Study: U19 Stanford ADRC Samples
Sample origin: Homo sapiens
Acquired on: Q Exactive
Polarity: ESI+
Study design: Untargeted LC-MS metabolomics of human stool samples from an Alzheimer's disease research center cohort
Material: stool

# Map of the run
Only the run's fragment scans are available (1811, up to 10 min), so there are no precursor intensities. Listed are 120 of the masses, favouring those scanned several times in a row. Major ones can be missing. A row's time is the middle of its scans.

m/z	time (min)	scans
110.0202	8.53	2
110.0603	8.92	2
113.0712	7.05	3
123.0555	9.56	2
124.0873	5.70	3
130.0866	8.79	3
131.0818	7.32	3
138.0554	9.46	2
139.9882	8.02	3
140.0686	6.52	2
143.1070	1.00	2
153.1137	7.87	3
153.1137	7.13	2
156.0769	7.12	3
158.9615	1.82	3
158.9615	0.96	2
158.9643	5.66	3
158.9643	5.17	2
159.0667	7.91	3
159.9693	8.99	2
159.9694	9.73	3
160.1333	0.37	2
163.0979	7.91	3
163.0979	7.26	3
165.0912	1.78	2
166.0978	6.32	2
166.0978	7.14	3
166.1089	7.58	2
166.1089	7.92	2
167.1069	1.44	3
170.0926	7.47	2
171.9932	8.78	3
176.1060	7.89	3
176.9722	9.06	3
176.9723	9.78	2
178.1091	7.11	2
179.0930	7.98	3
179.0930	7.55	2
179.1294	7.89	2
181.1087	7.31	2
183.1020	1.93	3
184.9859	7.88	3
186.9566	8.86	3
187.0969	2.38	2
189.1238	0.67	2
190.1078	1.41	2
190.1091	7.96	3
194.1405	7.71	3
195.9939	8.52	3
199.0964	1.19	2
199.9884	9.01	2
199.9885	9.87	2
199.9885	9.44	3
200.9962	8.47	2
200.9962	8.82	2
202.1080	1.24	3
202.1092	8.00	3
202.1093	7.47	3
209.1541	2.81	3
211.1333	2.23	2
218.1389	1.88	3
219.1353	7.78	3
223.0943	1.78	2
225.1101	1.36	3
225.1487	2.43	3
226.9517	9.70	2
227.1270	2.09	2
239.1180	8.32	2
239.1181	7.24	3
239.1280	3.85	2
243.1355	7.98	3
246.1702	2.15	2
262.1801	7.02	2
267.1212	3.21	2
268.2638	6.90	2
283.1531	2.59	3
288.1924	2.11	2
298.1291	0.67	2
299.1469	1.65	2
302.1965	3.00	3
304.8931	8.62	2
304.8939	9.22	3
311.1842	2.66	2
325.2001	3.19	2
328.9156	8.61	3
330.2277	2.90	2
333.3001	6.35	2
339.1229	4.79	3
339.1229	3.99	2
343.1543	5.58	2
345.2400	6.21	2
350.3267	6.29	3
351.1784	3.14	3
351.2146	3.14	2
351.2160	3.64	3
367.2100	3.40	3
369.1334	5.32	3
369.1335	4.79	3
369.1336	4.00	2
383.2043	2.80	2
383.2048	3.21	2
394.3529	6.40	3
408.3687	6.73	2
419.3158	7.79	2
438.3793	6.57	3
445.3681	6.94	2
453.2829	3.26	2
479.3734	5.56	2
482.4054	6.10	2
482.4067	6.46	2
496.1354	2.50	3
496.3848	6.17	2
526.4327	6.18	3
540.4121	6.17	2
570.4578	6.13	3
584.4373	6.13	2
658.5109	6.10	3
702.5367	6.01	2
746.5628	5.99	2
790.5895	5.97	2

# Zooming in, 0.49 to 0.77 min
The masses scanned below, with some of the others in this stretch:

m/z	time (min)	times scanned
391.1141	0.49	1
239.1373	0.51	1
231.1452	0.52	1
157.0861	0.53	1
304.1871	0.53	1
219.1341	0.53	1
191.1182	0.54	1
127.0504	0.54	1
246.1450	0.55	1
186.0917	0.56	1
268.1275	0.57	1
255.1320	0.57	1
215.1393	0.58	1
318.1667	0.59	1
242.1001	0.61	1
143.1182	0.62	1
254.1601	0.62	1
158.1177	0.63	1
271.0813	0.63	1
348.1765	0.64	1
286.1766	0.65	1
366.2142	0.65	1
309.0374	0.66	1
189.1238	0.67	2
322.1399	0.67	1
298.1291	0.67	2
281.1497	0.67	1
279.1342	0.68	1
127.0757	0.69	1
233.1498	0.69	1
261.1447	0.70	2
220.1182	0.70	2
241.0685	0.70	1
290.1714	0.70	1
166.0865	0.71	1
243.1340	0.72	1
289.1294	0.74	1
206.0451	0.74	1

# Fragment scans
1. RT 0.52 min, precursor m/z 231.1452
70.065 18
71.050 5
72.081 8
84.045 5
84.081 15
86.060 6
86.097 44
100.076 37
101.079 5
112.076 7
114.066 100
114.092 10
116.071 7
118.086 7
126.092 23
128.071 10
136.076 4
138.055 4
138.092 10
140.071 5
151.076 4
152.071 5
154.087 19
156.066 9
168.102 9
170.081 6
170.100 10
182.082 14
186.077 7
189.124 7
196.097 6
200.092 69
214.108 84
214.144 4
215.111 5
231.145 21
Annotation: Ion C9H19N4O3+, likely [M+H]+ of C9H18N4O3; structure open.
Candidates for C9H18N4O3 [M+H]+, with the chance of each: 0.19 CC(C)C(NC(=O)CN(C)C(=N)N)C(=O)O | 0.05 CC(NC(=N)N)C(=O)NC(C(=O)O)C(C)C (in silico) | 0.76 none of these
Peak assignments: 70.065 C4H8N+ loss of C5H11N3O3 | 71.050 C4H7O+ loss of C5H12N4O2 | 72.081 C4H10N+ loss of C5H9N3O3 | 84.045 C4H6NO+ loss of C5H13N3O2 | 84.081 C5H10N+ loss of C4H9N3O3 | 86.060 C4H8NO+ loss of C5H11N3O2 | 86.097 C5H12N+ loss of C4H7N3O3 | 100.076 C5H10NO+ loss of C4H9N3O2 | 112.076 C6H10NO+ loss of C3H9N3O2 | 114.066 C4H8N3O+ loss of C5H11NO2 | 114.092 C6H12NO+ loss of C3H7N3O2 | 118.086 C5H12NO2+ loss of C4H7N3O | 126.092 C7H12NO+ loss of C2H7N3O2 | 128.071 C6H10NO2+ loss of C3H9N3O | 136.076 C8H10NO+ | 138.092 C8H12NO+ loss of CH7N3O2 | 140.071 C7H10NO2+ loss of C2H9N3O | 152.071 C8H10NO2+ | 154.087 C8H12NO2+ loss of CH7N3O | 156.066 C7H10NO3+ loss of C2H9N3 | 170.081 C8H12NO3+ loss of CH7N3 | 189.124 C8H17N2O3+ loss of CH2N2 | 231.145 C9H19N4O3+ (precursor)

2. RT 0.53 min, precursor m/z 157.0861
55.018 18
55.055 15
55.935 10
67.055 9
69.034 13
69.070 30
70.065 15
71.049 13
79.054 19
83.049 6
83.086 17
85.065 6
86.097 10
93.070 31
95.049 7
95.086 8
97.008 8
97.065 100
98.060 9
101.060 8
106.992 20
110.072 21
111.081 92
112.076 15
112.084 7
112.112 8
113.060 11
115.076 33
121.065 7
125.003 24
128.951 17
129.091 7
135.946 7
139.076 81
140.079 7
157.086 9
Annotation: The ion is best explained as C8H13O3+.
Peak assignments: 55.018 C3H3O+ loss of C5H10O2 | 55.055 C4H7+ loss of C4H6O3 | 67.055 C5H7+ loss of C3H6O3 | 69.034 C4H5O+ loss of C4H8O2 | 69.070 C5H9+ loss of C3H4O3 | 71.049 C4H7O+ loss of C4H6O2 | 79.054 C6H7+ loss of C2H6O3 | 83.049 C5H7O+ loss of C3H6O2 | 83.086 C6H11+ loss of C2H2O3 | 85.065 C5H9O+ loss of C3H4O2 | 93.070 C7H9+ loss of CH2O2 + H2O | 95.049 C6H7O+ loss of C2H6O2 | 95.086 C7H11+ loss of CH2O3 | 97.065 C6H9O+ loss of C2H4O2 | 101.060 C5H9O2+ loss of C3H4O | 111.081 C7H11O+ loss of CH2O2 | 113.060 C6H9O2+ loss of C2H4O | 115.076 C6H11O2+ loss of C2H2O | 121.065 C8H9O+ loss of 2 H2O | 129.091 C7H13O2+ loss of CO | 139.076 C8H11O2+ loss of H2O | 157.086 C8H13O3+ (precursor)

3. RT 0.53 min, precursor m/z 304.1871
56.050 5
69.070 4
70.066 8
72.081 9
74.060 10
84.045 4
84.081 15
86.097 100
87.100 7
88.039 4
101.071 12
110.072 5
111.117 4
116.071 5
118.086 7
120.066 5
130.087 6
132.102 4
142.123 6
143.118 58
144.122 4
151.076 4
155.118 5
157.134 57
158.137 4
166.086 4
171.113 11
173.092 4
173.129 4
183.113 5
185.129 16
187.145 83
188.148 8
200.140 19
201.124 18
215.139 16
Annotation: Ion C13H26N3O5+, likely [M+H]+ of C13H25N3O5; structure open.
Candidates for C13H25N3O5 [M+H]+, with the chance of each: 0.24 Ile-Ala-Thr, CCC(C)C(N)C(=O)NC(C)C(=O)NC(C(=O)O)C(C)O | 0.06 Leu-Ala-Thr, CC(C)CC(N)C(=O)NC(C)C(=O)NC(C(=O)O)C(C)O | 0.70 none of these
Peak assignments: 56.050 C3H6N+ | 69.070 C5H9+ | 70.066 C4H8N+ | 72.081 C4H10N+ | 74.060 C3H8NO+ | 84.045 C4H6NO+ | 84.081 C5H10N+ | 86.097 C5H12N+ | 101.071 C4H9N2O+ | 110.072 C5H8N3+ loss of C8H18O5 | 116.071 C5H10NO2+ loss of C8H16N2O3 | 118.086 C5H12NO2+ loss of C8H14N2O3 | 120.066 C4H10NO3+ loss of C9H16N2O2 | 130.087 C6H12NO2+ loss of C7H14N2O3 | 142.123 C8H16NO+ loss of C5H10N2O4 | 143.118 C7H15N2O+ loss of C6H11NO4 | 151.076 C9H11O2+ | 155.118 C8H15N2O+ loss of C5H11NO4 | 157.134 C8H17N2O+ loss of C5H9NO4 | 171.113 C8H15N2O2+ loss of C5H11NO3 | 173.092 C7H13N2O3+ loss of C6H13NO2 | 183.113 C9H15N2O2+ loss of C4H11NO3 | 185.129 C9H17N2O2+ loss of C4H9NO3 | 187.145 C9H19N2O2+ loss of C4H7NO3 | 200.140 C9H18N3O2+ loss of C4H8O3 | 201.124 C9H17N2O3+ loss of C4H9NO2 | 215.139 C10H19N2O3+ loss of C3H7NO2

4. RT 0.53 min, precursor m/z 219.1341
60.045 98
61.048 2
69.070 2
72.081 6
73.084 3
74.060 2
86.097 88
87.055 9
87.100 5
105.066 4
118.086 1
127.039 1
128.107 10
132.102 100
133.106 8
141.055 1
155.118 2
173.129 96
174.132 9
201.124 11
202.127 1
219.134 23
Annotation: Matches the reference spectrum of Serylleucine. Formula C9H18N2O4, ion [M+H]+, structure CC(C)CC(NC(=O)C(N)CO)C(=O)O. Regioisomers cannot be ruled out by MS2.
Peak assignments: 60.045 C2H6NO+ loss of C7H13NO3 | 69.070 C5H9+ loss of C4H10N2O4 | 72.081 C4H10N+ loss of C5H9NO4 | 74.060 C3H8NO+ loss of C6H11NO3 | 86.097 C5H12N+ loss of C4H7NO4 | 87.055 C3H7N2O+ loss of C6H12O3 | 105.066 C3H9N2O2+ loss of C6H10O2 | 128.107 C7H14NO+ loss of C2H5NO3 | 132.102 C6H14NO2+ loss of C3H5NO2 | 155.118 C8H15N2O+ loss of CH2O2 + H2O | 173.129 C8H17N2O2+ loss of CH2O2 | 201.124 C9H17N2O3+ loss of H2O | 219.134 C9H19N2O4+ (precursor)

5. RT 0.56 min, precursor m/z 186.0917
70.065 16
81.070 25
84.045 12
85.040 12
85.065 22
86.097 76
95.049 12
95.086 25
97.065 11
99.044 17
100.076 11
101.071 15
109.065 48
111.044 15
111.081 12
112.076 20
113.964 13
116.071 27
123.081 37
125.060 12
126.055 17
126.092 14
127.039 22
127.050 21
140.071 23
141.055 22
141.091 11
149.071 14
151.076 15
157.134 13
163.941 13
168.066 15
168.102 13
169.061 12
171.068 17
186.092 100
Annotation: Ion C12H12NO+, likely [M+H]+ of C12H11NO; structure open.

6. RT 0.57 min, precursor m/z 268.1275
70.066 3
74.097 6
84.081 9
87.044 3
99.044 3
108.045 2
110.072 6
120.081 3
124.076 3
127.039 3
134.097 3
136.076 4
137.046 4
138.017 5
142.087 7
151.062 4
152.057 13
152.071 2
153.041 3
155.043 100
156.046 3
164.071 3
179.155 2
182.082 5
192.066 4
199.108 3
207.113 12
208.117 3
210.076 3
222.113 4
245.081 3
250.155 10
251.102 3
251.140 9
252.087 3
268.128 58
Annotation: Ion C10H19N3NaO4+, likely [M+Na]+ of C10H19N3O4; structure open. This ion alone may not settle the call.
Peak assignments: 74.097 C4H12N+ loss of C6H7N2NaO4 | 84.081 C5H10N+ loss of C5H9N2NaO4 | 110.072 C5H8N3+ loss of C5H11NaO4 | 138.017 C4H5NNaO3+ loss of C6H14N2O | 142.087 C7H12NO2+ loss of C3H7N2NaO2 | 155.043 C4H8N2NaO3+ loss of C6H11NO | 182.082 C9H12NO3+ | 268.128 C10H19N3NaO4+ (precursor)

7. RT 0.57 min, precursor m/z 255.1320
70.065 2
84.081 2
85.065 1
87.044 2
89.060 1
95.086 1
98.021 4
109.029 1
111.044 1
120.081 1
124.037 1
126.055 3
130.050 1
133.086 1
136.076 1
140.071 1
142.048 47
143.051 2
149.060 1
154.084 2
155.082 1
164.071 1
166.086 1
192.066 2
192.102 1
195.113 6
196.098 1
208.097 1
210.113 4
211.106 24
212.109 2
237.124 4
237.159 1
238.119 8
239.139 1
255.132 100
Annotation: Ion C10H20N2NaO4+, likely [M+Na]+ of C10H20N2O4; structure open.
Peak assignments: 70.065 C4H8N+ loss of C6H12NNaO4 | 87.044 C4H7O2+ loss of C6H13N2NaO2 | 98.021 C2H5NNaO2+ loss of C8H15NO2 | 126.055 C6H8NO2+ | 142.048 C4H9NNaO3+ loss of C6H11NO | 195.113 C10H15N2O2+ | 211.106 C8H16N2NaO3+ loss of C2H4O | 255.132 C10H20N2NaO4+ (precursor)

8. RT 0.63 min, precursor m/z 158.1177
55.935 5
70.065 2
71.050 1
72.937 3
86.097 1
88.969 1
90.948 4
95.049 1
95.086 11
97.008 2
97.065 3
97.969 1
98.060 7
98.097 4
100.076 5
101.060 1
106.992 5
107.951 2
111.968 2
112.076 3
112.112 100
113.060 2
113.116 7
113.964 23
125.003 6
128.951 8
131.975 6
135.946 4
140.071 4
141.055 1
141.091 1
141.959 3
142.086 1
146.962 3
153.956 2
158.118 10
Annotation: Ion C8H16NO2+, likely [M+H]+ of C8H15NO2; structure open.
Candidates for C8H15NO2 [M+H]+, with the chance of each: 0.47 2-aminooct-5-enoic acid, CCC=CCCC(N)C(=O)O | 0.53 none of these
Peak assignments: 95.086 C7H11+ loss of CH5NO2 | 98.060 C5H8NO+ loss of C3H8O | 100.076 C5H10NO+ loss of C3H6O | 112.112 C7H14N+ loss of CH2O2 | 158.118 C8H16NO2+ (precursor)

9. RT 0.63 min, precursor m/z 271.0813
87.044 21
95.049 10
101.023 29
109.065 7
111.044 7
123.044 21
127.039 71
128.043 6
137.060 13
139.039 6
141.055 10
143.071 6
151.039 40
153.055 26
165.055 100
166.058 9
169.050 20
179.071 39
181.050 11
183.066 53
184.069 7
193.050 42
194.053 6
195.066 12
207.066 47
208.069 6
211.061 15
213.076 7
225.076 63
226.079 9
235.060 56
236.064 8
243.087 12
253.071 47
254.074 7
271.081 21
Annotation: Composition C12H15O7+; not identified further.
Peak assignments: 87.044 C4H7O2+ loss of C8H8O5 | 95.049 C6H7O+ loss of C6H8O6 | 101.023 C4H5O3+ loss of C8H10O4 | 109.065 C7H9O+ loss of C5H6O6 | 111.044 C6H7O2+ loss of C6H8O5 | 123.044 C7H7O2+ loss of C5H8O5 | 127.039 C6H7O3+ loss of C6H8O4 | 137.060 C8H9O2+ loss of C4H6O5 | 139.039 C7H7O3+ loss of C5H8O4 | 141.055 C7H9O3+ loss of C5H6O4 | 143.071 C7H11O3+ loss of C5H4O4 | 151.039 C8H7O3+ loss of C4H8O4 | 153.055 C8H9O3+ loss of C4H6O4 | 165.055 C9H9O3+ loss of C3H6O4 | 169.050 C8H9O4+ loss of C4H6O3 | 179.071 C10H11O3+ loss of C2H4O4 | 181.050 C9H9O4+ loss of C3H6O3 | 183.066 C9H11O4+ loss of C3H4O3 | 193.050 C10H9O4+ loss of C2H6O3 | 195.066 C10H11O4+ loss of C2H4O3 | 207.066 C11H11O4+ loss of CH2O2 + H2O | 211.061 C10H11O5+ loss of C2H4O2 | 213.076 C10H13O5+ loss of C2H2O2 | 225.076 C11H13O5+ loss of CH2O2 | 235.060 C12H11O5+ loss of 2 H2O | 243.087 C11H15O6+ loss of CO | 253.071 C12H13O6+ loss of H2O | 271.081 C12H15O7+ (precursor)

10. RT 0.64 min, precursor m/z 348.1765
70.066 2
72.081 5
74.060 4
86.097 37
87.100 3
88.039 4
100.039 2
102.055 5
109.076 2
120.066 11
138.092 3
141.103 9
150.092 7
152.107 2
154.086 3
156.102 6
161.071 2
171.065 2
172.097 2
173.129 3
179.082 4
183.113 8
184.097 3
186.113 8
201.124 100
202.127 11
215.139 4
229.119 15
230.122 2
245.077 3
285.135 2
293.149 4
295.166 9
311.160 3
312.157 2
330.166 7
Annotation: Ion C14H26N3O7+, likely [M+H]+ of C14H25N3O7; structure open.
Peak assignments: 72.081 C4H10N+ | 86.097 C5H12N+ | 102.055 C4H8NO2+ | 120.066 C4H10NO3+ | 141.103 C7H13N2O+ | 150.092 C9H12NO+ loss of C5H14N2O6 | 156.102 C8H14NO2+ loss of C6H12N2O5 | 183.113 C9H15N2O2+ loss of C5H11NO5 | 186.113 C9H16NO3+ loss of C5H10N2O4 | 201.124 C9H17N2O3+ loss of C5H9NO4 | 229.119 C10H17N2O4+ loss of C4H9NO3 | 330.166 C14H24N3O6+ loss of H2O

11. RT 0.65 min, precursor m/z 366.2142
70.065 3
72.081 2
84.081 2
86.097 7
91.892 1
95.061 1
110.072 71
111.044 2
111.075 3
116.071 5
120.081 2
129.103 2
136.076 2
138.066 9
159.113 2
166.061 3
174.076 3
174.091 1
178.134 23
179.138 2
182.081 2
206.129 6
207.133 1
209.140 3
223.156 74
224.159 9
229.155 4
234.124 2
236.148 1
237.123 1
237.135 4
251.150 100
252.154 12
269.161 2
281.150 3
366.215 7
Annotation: Ion C17H28N5O4+, likely [M+H]+ of C17H27N5O4; structure open.
Candidates for C17H27N5O4 [M+H]+, with the chance of each: 0.44 CC(C)CC(NC(=O)C(N)Cc1cnc[nH]1)C(=O)N1CCCC1C(=O)O | 0.16 CCC(C)C(NC(=O)C(N)Cc1cnc[nH]1)C(=O)N1CCCC1C(=O)O | 0.40 none of these
Peak assignments: 86.097 C5H12N+ | 110.072 C5H8N3+ | 116.071 C5H10NO2+ | 138.066 C6H8N3O+ | 178.134 C10H16N3+ loss of C7H12N2O4 | 206.129 C11H16N3O+ loss of C6H12N2O3 | 223.156 C11H19N4O+ loss of C6H9NO3 | 229.155 C11H21N2O3+ loss of C6H7N3O | 237.135 C11H17N4O2+ loss of C6H11NO2 | 251.150 C12H19N4O2+ loss of C5H9NO2 | 366.215 C17H28N5O4+ (precursor)

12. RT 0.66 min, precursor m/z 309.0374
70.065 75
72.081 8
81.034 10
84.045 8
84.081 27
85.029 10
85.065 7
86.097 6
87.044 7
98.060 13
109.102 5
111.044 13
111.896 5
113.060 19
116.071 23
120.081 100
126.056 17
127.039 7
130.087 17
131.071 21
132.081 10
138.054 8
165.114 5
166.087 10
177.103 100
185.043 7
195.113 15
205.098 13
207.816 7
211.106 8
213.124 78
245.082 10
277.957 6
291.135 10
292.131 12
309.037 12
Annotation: Low-mass fragments fit 132.081 C9H10N+, 131.071 C6H11O3+, 130.087 C6H12NO2+, 127.039 C6H7O3+, 126.056 C6H8NO2+, 116.071 C5H10NO2+, 113.060 C6H9O2+, 111.044 C6H7O2+, 98.060 C5H8NO+, 87.044 C4H7O2+, 86.097 C5H12N+, 85.065 C5H9O+, 85.029 C4H5O2+, 84.081 C5H10N+, 84.045 C4H6NO+, 81.034 C5H5O+, 72.081 C4H10N+, 70.065 C4H8N+. Commonly read as 84.081 (lysine or pipecolate immonium), 70.065 (proline immonium), though other structures fit.

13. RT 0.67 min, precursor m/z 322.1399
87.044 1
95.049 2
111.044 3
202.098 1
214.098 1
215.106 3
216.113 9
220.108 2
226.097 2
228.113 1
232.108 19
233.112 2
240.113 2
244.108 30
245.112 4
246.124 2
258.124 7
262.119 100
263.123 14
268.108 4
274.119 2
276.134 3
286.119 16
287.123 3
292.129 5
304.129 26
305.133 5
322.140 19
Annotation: Ion C15H20N3O5+, likely [M+H]+ of C15H19N3O5; structure open.
Peak assignments: 216.113 C12H14N3O+ loss of C3H6O4 | 232.108 C12H14N3O2+ loss of C3H6O3 | 244.108 C13H14N3O2+ loss of C2H6O3 | 258.124 C14H16N3O2+ loss of CH2O2 + H2O | 262.119 C13H16N3O3+ loss of C2H4O2 | 268.108 C15H14N3O2+ loss of 3 H2O | 286.119 C15H16N3O3+ loss of 2 H2O | 292.129 C14H18N3O4+ loss of CH2O | 304.129 C15H18N3O4+ loss of H2O | 322.140 C15H20N3O5+ (precursor)

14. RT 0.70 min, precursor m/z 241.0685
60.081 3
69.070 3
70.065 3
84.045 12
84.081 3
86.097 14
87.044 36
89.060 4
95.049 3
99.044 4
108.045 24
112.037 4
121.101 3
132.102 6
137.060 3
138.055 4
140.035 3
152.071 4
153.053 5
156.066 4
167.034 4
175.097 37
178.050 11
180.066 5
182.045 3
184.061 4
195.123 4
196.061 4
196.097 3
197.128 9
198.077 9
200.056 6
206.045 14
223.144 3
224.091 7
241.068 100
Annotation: Low-mass fragments fit 138.055 C7H8NO2+, 108.045 C6H6NO+, 99.044 C5H7O2+, 95.049 C6H7O+, 89.060 C4H9O2+, 87.044 C4H7O2+, 84.045 C4H6NO+, 70.065 C4H8N+, 69.070 C5H9+, 60.081 C3H10N+. Commonly read as 84.045 (glutamate or glutamine fragment), though other structures fit.

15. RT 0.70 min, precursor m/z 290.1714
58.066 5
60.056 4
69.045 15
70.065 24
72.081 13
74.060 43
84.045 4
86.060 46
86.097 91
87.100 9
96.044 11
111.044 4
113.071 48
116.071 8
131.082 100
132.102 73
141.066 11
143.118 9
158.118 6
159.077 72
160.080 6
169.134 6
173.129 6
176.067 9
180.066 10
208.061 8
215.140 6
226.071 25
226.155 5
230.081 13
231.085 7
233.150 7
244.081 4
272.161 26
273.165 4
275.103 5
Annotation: Ion C12H24N3O5+, likely [M+H]+ of C12H23N3O5; structure open.
Candidates for C12H23N3O5 [M+H]+, with the chance of each: 0.12 Gly-Thr-Leu, CC(C)CC(NC(=O)C(NC(=O)CN)C(C)O)C(=O)O | 0.03 Ser-Ala-Leu, CC(C)CC(NC(=O)C(C)NC(=O)C(N)CO)C(=O)O | 0.85 none of these
Peak assignments: 58.066 C3H8N+ | 69.045 C3H5N2+ | 70.065 C4H8N+ | 72.081 C4H10N+ | 74.060 C3H8NO+ | 86.060 C4H8NO+ | 86.097 C5H12N+ | 96.044 C5H6NO+ loss of C7H18N2O4 | 113.071 C5H9N2O+ loss of C7H15NO4 | 116.071 C5H10NO2+ loss of C7H14N2O3 | 131.082 C5H11N2O2+ loss of C7H13NO3 | 132.102 C6H14NO2+ loss of C6H10N2O3 | 141.066 C6H9N2O2+ loss of C6H15NO3 | 143.118 C7H15N2O+ loss of C5H9NO4 | 158.118 C8H16NO2+ loss of C4H8N2O3 | 159.077 C6H11N2O3+ loss of C6H13NO2 | 169.134 C9H17N2O+ loss of C3H7NO4 | 173.129 C8H17N2O2+ loss of C4H7NO3 | 176.067 C5H10N3O4+ loss of C7H14O | 180.066 C9H10NO3+ | 215.140 C10H19N2O3+ loss of C2H5NO2 | 226.155 C11H20N3O2+ loss of CH2O2 + H2O | 233.150 C10H21N2O4+ loss of C2H3NO | 272.161 C12H22N3O4+ loss of H2O

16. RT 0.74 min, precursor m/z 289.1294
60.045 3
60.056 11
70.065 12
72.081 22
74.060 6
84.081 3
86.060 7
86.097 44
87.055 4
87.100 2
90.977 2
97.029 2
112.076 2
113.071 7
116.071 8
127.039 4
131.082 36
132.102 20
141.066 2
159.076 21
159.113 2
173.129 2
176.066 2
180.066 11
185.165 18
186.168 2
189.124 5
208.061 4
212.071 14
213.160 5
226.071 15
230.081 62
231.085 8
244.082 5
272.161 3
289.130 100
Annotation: Candidate ion formulas, none certain: C14H17N4O3+ 0.83. The first would be C14H16N4O3 as [M+H]+. If C14H17N4O3+: assigned ions: 230.081 C13H12NO3+, 212.071 C13H10NO2+, 180.066 C9H10NO3+, 159.076 C6H11N2O3+, 131.082 C5H11N2O2+, 127.039 C6H7O3+, 116.071 C5H10NO2+, 113.071 C5H9N2O+, 87.055 C3H7N2O+, 86.097 C5H12N+, 86.060 C4H8NO+, 84.081 C5H10N+, 74.060 C3H8NO+, 72.081 C4H10N+, 70.065 C4H8N+, 60.045 C2H6NO+.

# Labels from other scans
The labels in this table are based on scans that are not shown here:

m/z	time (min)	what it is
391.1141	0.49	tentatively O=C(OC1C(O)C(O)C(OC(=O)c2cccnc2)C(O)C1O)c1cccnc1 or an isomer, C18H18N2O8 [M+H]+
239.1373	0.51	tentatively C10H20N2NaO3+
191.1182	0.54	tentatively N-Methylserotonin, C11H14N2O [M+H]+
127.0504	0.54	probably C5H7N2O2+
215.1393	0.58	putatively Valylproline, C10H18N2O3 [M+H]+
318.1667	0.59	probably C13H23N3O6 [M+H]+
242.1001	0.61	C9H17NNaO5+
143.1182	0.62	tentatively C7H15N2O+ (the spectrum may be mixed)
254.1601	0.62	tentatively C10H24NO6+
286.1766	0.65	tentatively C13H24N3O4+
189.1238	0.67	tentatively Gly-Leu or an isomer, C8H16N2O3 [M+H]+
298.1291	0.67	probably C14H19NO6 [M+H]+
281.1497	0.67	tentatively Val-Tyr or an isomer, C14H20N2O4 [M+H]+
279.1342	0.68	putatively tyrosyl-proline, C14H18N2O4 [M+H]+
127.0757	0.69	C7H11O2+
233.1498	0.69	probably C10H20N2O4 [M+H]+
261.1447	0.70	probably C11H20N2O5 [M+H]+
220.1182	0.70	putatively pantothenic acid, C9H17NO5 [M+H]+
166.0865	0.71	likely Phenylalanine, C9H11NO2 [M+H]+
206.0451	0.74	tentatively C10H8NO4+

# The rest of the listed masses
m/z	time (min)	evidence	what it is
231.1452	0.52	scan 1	probably C9H18N4O3 [M+H]+
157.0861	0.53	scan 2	C8H13O3+
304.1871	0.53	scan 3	probably C13H25N3O5 [M+H]+
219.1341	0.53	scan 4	putatively Serylleucine or an isomer, C9H18N2O4 [M+H]+
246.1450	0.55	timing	probably [M+H]+ of the molecule that gives 268.1275 (C10H19N3O4)
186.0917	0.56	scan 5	probably C12H11NO [M+H]+
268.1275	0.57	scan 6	probably C10H19N3O4 [M+Na]+
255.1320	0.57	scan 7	probably C10H20N2O4 [M+Na]+
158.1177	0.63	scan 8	probably C8H15NO2 [M+H]+
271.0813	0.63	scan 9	C12H15O7+
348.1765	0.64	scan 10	probably C14H25N3O7 [M+H]+
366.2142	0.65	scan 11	probably C17H27N5O4 [M+H]+
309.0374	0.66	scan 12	no label
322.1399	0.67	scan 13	probably C15H19N3O5 [M+H]+
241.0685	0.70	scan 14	no label
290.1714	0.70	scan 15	probably C12H23N3O5 [M+H]+
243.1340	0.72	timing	probably [M+H-H2O]+ of the molecule that gives 261.1447 (C11H20N2O5)
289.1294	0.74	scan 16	no label

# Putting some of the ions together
- At 0.57 min, 2 masses probably come from one molecule, C10H19N3O4: 268.1275 [M+Na]+ and 246.1450 [M+H]+.
- At 0.70 min, 2 masses probably come from one molecule, C11H20N2O5: 261.1447 [M+H]+ and 243.1340 [M+H-H2O]+.